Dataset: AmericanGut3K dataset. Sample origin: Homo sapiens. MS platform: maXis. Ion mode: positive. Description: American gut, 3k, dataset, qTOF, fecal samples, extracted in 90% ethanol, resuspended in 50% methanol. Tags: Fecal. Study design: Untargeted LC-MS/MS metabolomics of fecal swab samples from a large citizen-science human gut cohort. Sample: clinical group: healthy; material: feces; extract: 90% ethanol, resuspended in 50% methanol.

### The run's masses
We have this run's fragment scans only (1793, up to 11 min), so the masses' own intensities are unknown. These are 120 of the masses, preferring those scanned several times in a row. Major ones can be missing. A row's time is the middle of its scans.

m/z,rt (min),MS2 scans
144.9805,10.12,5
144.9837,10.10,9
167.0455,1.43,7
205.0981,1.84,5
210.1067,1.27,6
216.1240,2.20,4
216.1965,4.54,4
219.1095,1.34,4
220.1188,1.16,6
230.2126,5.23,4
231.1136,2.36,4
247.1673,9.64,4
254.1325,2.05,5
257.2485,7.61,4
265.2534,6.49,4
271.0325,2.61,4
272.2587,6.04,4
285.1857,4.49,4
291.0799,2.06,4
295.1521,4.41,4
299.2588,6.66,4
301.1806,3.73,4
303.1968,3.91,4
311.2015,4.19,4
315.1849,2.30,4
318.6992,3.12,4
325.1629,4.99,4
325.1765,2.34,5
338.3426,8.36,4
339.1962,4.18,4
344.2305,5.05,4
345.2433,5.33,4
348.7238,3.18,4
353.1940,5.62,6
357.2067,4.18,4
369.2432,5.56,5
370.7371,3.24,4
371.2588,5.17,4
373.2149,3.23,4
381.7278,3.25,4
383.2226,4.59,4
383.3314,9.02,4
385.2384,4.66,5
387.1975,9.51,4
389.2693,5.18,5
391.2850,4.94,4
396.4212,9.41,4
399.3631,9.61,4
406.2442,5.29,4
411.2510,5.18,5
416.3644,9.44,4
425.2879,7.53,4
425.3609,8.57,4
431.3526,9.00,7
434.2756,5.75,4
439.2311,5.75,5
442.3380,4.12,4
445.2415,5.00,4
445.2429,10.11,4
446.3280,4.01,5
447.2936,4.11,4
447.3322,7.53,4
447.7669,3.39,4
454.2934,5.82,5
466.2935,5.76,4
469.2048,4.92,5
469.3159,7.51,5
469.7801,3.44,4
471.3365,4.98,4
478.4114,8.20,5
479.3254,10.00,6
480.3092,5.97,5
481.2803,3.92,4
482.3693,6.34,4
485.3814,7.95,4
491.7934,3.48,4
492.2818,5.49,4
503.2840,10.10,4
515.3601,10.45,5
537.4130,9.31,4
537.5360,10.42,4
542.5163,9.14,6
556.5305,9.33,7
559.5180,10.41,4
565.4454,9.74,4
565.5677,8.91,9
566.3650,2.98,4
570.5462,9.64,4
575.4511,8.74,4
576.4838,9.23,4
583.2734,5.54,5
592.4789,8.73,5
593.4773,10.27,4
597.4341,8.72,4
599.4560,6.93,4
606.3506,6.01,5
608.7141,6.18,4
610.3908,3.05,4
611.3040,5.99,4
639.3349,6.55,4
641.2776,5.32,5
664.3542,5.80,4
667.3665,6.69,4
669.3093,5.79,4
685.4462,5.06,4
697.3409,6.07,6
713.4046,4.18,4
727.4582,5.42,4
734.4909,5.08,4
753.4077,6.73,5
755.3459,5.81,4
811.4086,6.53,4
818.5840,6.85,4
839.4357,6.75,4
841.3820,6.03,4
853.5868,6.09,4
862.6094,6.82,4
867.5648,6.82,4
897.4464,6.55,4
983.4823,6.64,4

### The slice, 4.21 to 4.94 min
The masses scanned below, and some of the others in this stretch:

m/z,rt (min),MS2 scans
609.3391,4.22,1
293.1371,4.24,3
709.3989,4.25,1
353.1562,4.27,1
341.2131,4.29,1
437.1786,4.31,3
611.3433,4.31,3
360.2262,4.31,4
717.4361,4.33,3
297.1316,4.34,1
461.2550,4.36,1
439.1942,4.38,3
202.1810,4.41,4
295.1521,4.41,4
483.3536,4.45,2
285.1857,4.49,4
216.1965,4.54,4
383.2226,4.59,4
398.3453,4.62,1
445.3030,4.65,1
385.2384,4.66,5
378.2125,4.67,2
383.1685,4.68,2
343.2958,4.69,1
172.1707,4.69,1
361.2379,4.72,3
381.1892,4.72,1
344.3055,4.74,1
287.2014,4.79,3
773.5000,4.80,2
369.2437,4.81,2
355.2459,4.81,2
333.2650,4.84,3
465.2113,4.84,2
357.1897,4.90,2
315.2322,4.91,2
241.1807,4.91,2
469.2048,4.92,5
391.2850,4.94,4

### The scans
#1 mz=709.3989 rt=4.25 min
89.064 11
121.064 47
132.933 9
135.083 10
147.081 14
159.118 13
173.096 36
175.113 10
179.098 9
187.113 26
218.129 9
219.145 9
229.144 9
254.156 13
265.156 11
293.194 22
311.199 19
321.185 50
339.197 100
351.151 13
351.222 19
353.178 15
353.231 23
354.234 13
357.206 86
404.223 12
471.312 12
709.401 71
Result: Likely formula C32H62O15 ([M+Na]+, ion C32H62NaO15+). Another ion of the same compound would help confirm this. Confidence 0.71.
Peak assignments:
- 121.064: C8H9O+
- 147.081: C10H11O+
- 159.118: C12H15+
- 173.096: C12H13O+
- 175.113: C12H15O+
- 187.113: C13H15O+
- 229.144: C12H21O4+
- 353.178: C22H25O4+
- 353.231: C18H34NaO5+
- 709.401: C32H62NaO15+ precursor

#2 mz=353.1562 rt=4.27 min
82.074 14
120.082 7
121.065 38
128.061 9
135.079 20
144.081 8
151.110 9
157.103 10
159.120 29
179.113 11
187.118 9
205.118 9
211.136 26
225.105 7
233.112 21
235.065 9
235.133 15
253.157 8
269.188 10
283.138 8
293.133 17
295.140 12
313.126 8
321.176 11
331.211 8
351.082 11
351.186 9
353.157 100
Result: Fragments with one fitting formula: 157.103 C12H13+, 144.081 C10H10N+, 120.082 C8H10N+. Possible markers: 120.082 (phenylalanine immonium). No confident formula. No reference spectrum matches.

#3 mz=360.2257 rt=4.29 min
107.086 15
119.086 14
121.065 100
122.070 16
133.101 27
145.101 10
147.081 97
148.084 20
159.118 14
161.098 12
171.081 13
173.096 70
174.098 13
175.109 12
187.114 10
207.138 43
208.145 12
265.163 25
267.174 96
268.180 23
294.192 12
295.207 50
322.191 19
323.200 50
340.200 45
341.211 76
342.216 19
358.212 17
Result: Fragments with one fitting formula: 159.118 C12H15+, 145.101 C11H13+, 133.101 C10H13+, 119.086 C9H11+, 107.086 C8H11+. Tentative formulas, best first: C20H30N3O3+, score 0.15. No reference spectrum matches.

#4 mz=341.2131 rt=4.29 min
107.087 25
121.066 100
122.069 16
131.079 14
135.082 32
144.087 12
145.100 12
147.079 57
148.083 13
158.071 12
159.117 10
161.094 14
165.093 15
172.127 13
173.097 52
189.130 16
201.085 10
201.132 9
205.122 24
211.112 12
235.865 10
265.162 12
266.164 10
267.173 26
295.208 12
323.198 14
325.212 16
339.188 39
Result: Ion formula C22H29O3+; adduct and structure open. This scan alone may not settle the call.

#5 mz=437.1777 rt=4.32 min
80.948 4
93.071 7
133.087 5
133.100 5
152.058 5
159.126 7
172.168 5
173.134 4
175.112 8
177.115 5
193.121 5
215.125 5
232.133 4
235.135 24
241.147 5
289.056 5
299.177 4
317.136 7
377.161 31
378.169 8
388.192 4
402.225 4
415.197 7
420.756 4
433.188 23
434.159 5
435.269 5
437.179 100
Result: Tentative composition C20H30NaO9+.

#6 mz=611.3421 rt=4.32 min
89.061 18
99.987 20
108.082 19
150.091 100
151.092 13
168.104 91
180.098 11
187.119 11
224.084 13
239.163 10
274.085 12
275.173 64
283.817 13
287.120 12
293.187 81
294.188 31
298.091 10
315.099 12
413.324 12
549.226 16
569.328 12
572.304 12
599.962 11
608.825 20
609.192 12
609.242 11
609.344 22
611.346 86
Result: Likely formula C33H46N4O7 ([M+H]+, ion C33H47N4O7+). This scan alone may not settle the call. Confidence 0.75.
Peak assignments:
- 108.082: C7H10N+
- 150.091: C9H12NO+
- 180.098: C5H14N3O4+
- 187.119: C7H15N4O2+
- 224.084: C13H10N3O+
- 239.163: C12H21N3O2+•
- 275.173: C11H23N4O4+
- 287.120: C19H15N2O+
- 293.187: C16H25N2O3+
- 298.091: C11H14N4O6+•
- 315.099: C16H15N2O5+
- 413.324: C31H41+ (C2H6N4O7 lost)
- 569.328: C32H45N2O7+ (CH2N2 lost)

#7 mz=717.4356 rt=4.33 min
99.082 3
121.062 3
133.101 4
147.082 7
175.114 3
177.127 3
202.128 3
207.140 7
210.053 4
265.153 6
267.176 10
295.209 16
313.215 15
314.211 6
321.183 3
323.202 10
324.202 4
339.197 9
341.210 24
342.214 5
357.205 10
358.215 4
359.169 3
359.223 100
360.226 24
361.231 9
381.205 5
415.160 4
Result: Tentative composition C44H61O8+. Confidence 0.54.
Peak assignments:
- 147.082: C10H11O+
- 207.140: C13H19O2+
- 267.176: C19H23O+
- 295.209: C21H27O+
- 323.202: C22H27O2+
- 339.197: C22H27O3+
- 341.210: C22H29O3+
- 357.205: C22H29O4+
- 359.223: C22H31O4+
- 381.205: C24H29O4+

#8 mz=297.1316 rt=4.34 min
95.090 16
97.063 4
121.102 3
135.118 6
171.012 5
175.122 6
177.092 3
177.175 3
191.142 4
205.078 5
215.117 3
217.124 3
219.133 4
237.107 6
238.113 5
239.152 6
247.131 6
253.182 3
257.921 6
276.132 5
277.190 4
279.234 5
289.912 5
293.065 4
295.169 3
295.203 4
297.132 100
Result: Ion formula C13H22NaO6+; adduct and structure open. This scan alone may not settle the call.

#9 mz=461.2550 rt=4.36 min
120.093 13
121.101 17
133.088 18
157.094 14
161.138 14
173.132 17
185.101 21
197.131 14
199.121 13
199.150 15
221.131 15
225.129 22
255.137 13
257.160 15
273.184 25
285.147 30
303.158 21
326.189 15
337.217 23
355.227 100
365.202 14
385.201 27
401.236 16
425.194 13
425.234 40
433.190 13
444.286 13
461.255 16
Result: Tentative composition C26H37O7+. This scan alone may not settle the call.

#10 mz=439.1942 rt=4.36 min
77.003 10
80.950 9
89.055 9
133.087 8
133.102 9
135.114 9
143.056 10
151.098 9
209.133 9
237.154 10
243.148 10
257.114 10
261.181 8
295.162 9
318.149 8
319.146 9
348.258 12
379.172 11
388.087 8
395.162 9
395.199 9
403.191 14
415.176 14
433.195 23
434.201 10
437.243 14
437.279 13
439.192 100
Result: Tentative composition C20H32NaO9+. This scan alone may not settle the call.

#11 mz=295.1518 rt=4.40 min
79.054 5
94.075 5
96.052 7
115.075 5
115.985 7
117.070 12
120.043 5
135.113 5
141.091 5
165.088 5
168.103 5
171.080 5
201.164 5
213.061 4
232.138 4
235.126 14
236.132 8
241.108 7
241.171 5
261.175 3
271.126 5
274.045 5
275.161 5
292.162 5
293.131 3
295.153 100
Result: Tentative composition C14H24NaO5+. This scan alone may not settle the call.

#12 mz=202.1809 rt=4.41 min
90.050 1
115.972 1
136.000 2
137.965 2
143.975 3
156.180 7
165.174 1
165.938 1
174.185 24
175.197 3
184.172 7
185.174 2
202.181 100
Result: Likely formula C11H23NO2 ([M+H]+, ion C11H24NO2+). This scan alone may not settle the call. Confidence 0.80.
Peak assignments:
- 174.185: C10H24NO+ (CO lost)
- 202.181: C11H24NO2+ precursor

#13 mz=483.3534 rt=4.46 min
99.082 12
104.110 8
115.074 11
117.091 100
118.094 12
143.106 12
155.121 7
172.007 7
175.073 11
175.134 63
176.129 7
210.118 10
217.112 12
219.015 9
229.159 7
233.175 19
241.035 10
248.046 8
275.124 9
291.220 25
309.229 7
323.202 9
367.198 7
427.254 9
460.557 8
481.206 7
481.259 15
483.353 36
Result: [M+H]+ of C24H50O9, probably PPG (8), CC(O)COC(C)COC(C)COC(C)COC(C)COC(C)COC(C)COC(C)CO. Confidence 0.85. Likely class: Organooxygen compounds.
Peak assignments:
- 99.082: C6H11O+
- 117.091: C6H13O2+
- 143.106: C8H15O2+
- 175.134: C9H19O3+
- 229.159: C16H21O+
- 233.175: C12H25O4+
- 309.229: C15H33O6+ (C9H18O3 lost)
- 483.353: C24H51O9+ precursor
Possible structures for C24H50O9 [M+H]+ (probability):
- PPG (8), CC(O)COC(C)COC(C)COC(C)COC(C)COC(C)COC(C)COC(C)CO (0.85)
- CC(O)COC(C)COC(C)COC(C)COCC(C)OCC(C)OCC(C)OCC(C)O (0.04)
- other (0.11)

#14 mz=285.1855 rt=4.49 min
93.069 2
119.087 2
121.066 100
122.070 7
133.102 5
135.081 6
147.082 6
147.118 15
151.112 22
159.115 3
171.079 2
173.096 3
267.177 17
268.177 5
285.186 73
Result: [M+H]+ of C19H24O2, probably Androsta-1,4-Dien-3,17-Dione, CC12C=CC(=O)C=C1CCC1C2CCC2(C)C(=O)CCC12. Confidence 0.76. Likely class: Steroids and steroid derivatives.
Peak assignments:
- 121.066: C8H9O+ (C11H16O lost)
- 133.102: C10H13+ (C9H12O2 lost)
- 135.081: C9H11O+ (C10H14O lost)
- 147.082: C10H11O+ (C9H14O lost)
- 147.118: C11H15+ (C8H10O2 lost)
- 151.112: C10H15O+ (C9H10O lost)
- 267.177: C19H23O+ (H2O lost)
- 285.186: C19H25O2+ precursor
Possible structures for C19H24O2 [M+H]+ (probability):
- Androsta-1,4-Dien-3,17-Dione, CC12C=CC(=O)C=C1CCC1C2CCC2(C)C(=O)CCC12 (0.76)
- CC12CCC3C(CCC4=CC(=O)C=CC43C)C1CC(=O)C2 (0.10)
- other (0.14)

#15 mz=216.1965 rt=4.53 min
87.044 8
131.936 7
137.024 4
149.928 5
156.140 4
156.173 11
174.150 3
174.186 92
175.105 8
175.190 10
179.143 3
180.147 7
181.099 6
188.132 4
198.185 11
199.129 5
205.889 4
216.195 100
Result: Likely formula C12H25NO2 ([M+H]+, ion C12H26NO2+). This scan alone may not settle the call. Confidence 0.88.
Peak assignments:
- 87.044: C4H7O2+ (C8H19N lost)
- 174.186: C10H24NO+ (C2H2O lost)
- 198.185: C12H24NO+ (H2O lost)
- 216.195: C12H26NO2+ precursor
Possible structures for C12H25NO2 [M+H]+ (probability):
- CC(=O)NCCCCCCCCCCO (in silico) (0.12)
- CCCCCCCCN(CCO)C(C)=O (in silico) (0.03)
- other (0.85)

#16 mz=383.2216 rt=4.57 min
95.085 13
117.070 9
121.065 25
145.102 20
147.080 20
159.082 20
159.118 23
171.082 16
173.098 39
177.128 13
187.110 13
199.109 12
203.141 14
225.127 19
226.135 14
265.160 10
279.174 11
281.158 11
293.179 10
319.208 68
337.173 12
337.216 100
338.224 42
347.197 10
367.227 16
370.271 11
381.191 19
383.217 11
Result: Likely formula C24H30O4 ([M+H]+, ion C24H31O4+). Confidence 0.82.
Peak assignments:
- 95.085: C7H11+
- 117.070: C9H9+
- 121.065: C8H9O+
- 145.102: C11H13+
- 159.118: C12H15+
- 173.098: C12H13O+
- 177.128: C12H17O+
- 225.127: C16H17O+ (C8H14O3 lost)
- 226.135: C16H18O+•
- 265.160: C19H21O+ (C5H10O3 lost)
- 279.174: C20H23O+ (C4H8O3 lost)
- 319.208: C23H27O+ (CH2O2 + H2O lost)
- 337.216: C23H29O2+ (CH2O2 lost)
- 338.224: C23H30O2+•
Possible structures for C24H30O4 [M+H]+ (probability):
- CC(C=CC(=O)O)C1CCC2C3CCC4=CC(=O)C=CC4(C)C3CC(=O)C12C (in silico) (0.12)
- CC(=O)C1(CCC(=O)O)CCC2C3CCC4=CC(=O)C=CC4(C)C3=CCC21C (0.04)
- CC1CC2C3CCC4=CC(=O)C=CC4(C)C3=CCC2(C)C1C(=O)CCC(=O)O (0.04)
- other (0.80)

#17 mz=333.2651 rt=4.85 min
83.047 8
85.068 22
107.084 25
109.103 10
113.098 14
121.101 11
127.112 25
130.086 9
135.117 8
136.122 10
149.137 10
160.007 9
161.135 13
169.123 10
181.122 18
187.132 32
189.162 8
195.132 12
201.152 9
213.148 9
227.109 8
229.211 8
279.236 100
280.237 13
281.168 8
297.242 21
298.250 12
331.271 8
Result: Ion formula C18H37O5+; adduct and structure open. This scan alone may not settle the call.

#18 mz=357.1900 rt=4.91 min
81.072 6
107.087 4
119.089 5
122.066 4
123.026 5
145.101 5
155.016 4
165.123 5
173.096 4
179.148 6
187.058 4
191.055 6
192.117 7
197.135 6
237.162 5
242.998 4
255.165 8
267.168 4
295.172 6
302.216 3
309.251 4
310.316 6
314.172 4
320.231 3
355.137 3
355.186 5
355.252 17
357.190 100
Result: Fragments with one fitting formula: 165.123 C6H17N2O3+, 145.101 C11H13+. No confident formula. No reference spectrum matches.

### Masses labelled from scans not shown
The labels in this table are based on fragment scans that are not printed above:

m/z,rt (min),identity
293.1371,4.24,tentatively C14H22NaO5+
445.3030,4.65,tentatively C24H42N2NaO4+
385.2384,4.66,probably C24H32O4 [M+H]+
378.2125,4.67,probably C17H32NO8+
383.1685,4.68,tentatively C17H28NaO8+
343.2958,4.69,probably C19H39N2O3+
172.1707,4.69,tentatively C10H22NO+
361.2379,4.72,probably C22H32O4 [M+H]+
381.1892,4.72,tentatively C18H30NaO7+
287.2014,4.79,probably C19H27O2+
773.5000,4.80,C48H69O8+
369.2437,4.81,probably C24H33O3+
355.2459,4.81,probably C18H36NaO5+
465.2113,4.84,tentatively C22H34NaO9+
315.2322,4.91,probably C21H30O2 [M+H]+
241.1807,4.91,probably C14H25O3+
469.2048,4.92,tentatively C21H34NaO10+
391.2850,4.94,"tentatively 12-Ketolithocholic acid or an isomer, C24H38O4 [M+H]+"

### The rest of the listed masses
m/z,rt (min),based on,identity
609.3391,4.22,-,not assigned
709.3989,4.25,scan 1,probably C32H62O15 [M+Na]+
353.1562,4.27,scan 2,not assigned
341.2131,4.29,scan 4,probably C22H29O3+
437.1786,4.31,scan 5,tentatively C20H30NaO9+
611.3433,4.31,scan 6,probably C33H46N4O7 [M+H]+
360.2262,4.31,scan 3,not assigned
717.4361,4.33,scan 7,tentatively C44H61O8+
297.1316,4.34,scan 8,probably C13H22NaO6+
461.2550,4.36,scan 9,tentatively C26H37O7+
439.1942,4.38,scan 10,tentatively C20H32NaO9+
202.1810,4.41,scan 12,probably C11H23NO2 [M+H]+
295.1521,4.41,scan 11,tentatively C14H24NaO5+
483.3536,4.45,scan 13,"likely PPG (8), C24H50O9 [M+H]+, usually a lab contaminant"
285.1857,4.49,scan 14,"likely Androsta-1,4-Dien-3,17-Dione, C19H24O2 [M+H]+"
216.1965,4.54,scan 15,probably C12H25NO2 [M+H]+
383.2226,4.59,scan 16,probably C24H30O4 [M+H]+
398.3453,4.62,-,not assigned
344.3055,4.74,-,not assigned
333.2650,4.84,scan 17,probably C18H37O5+
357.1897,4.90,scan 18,not assigned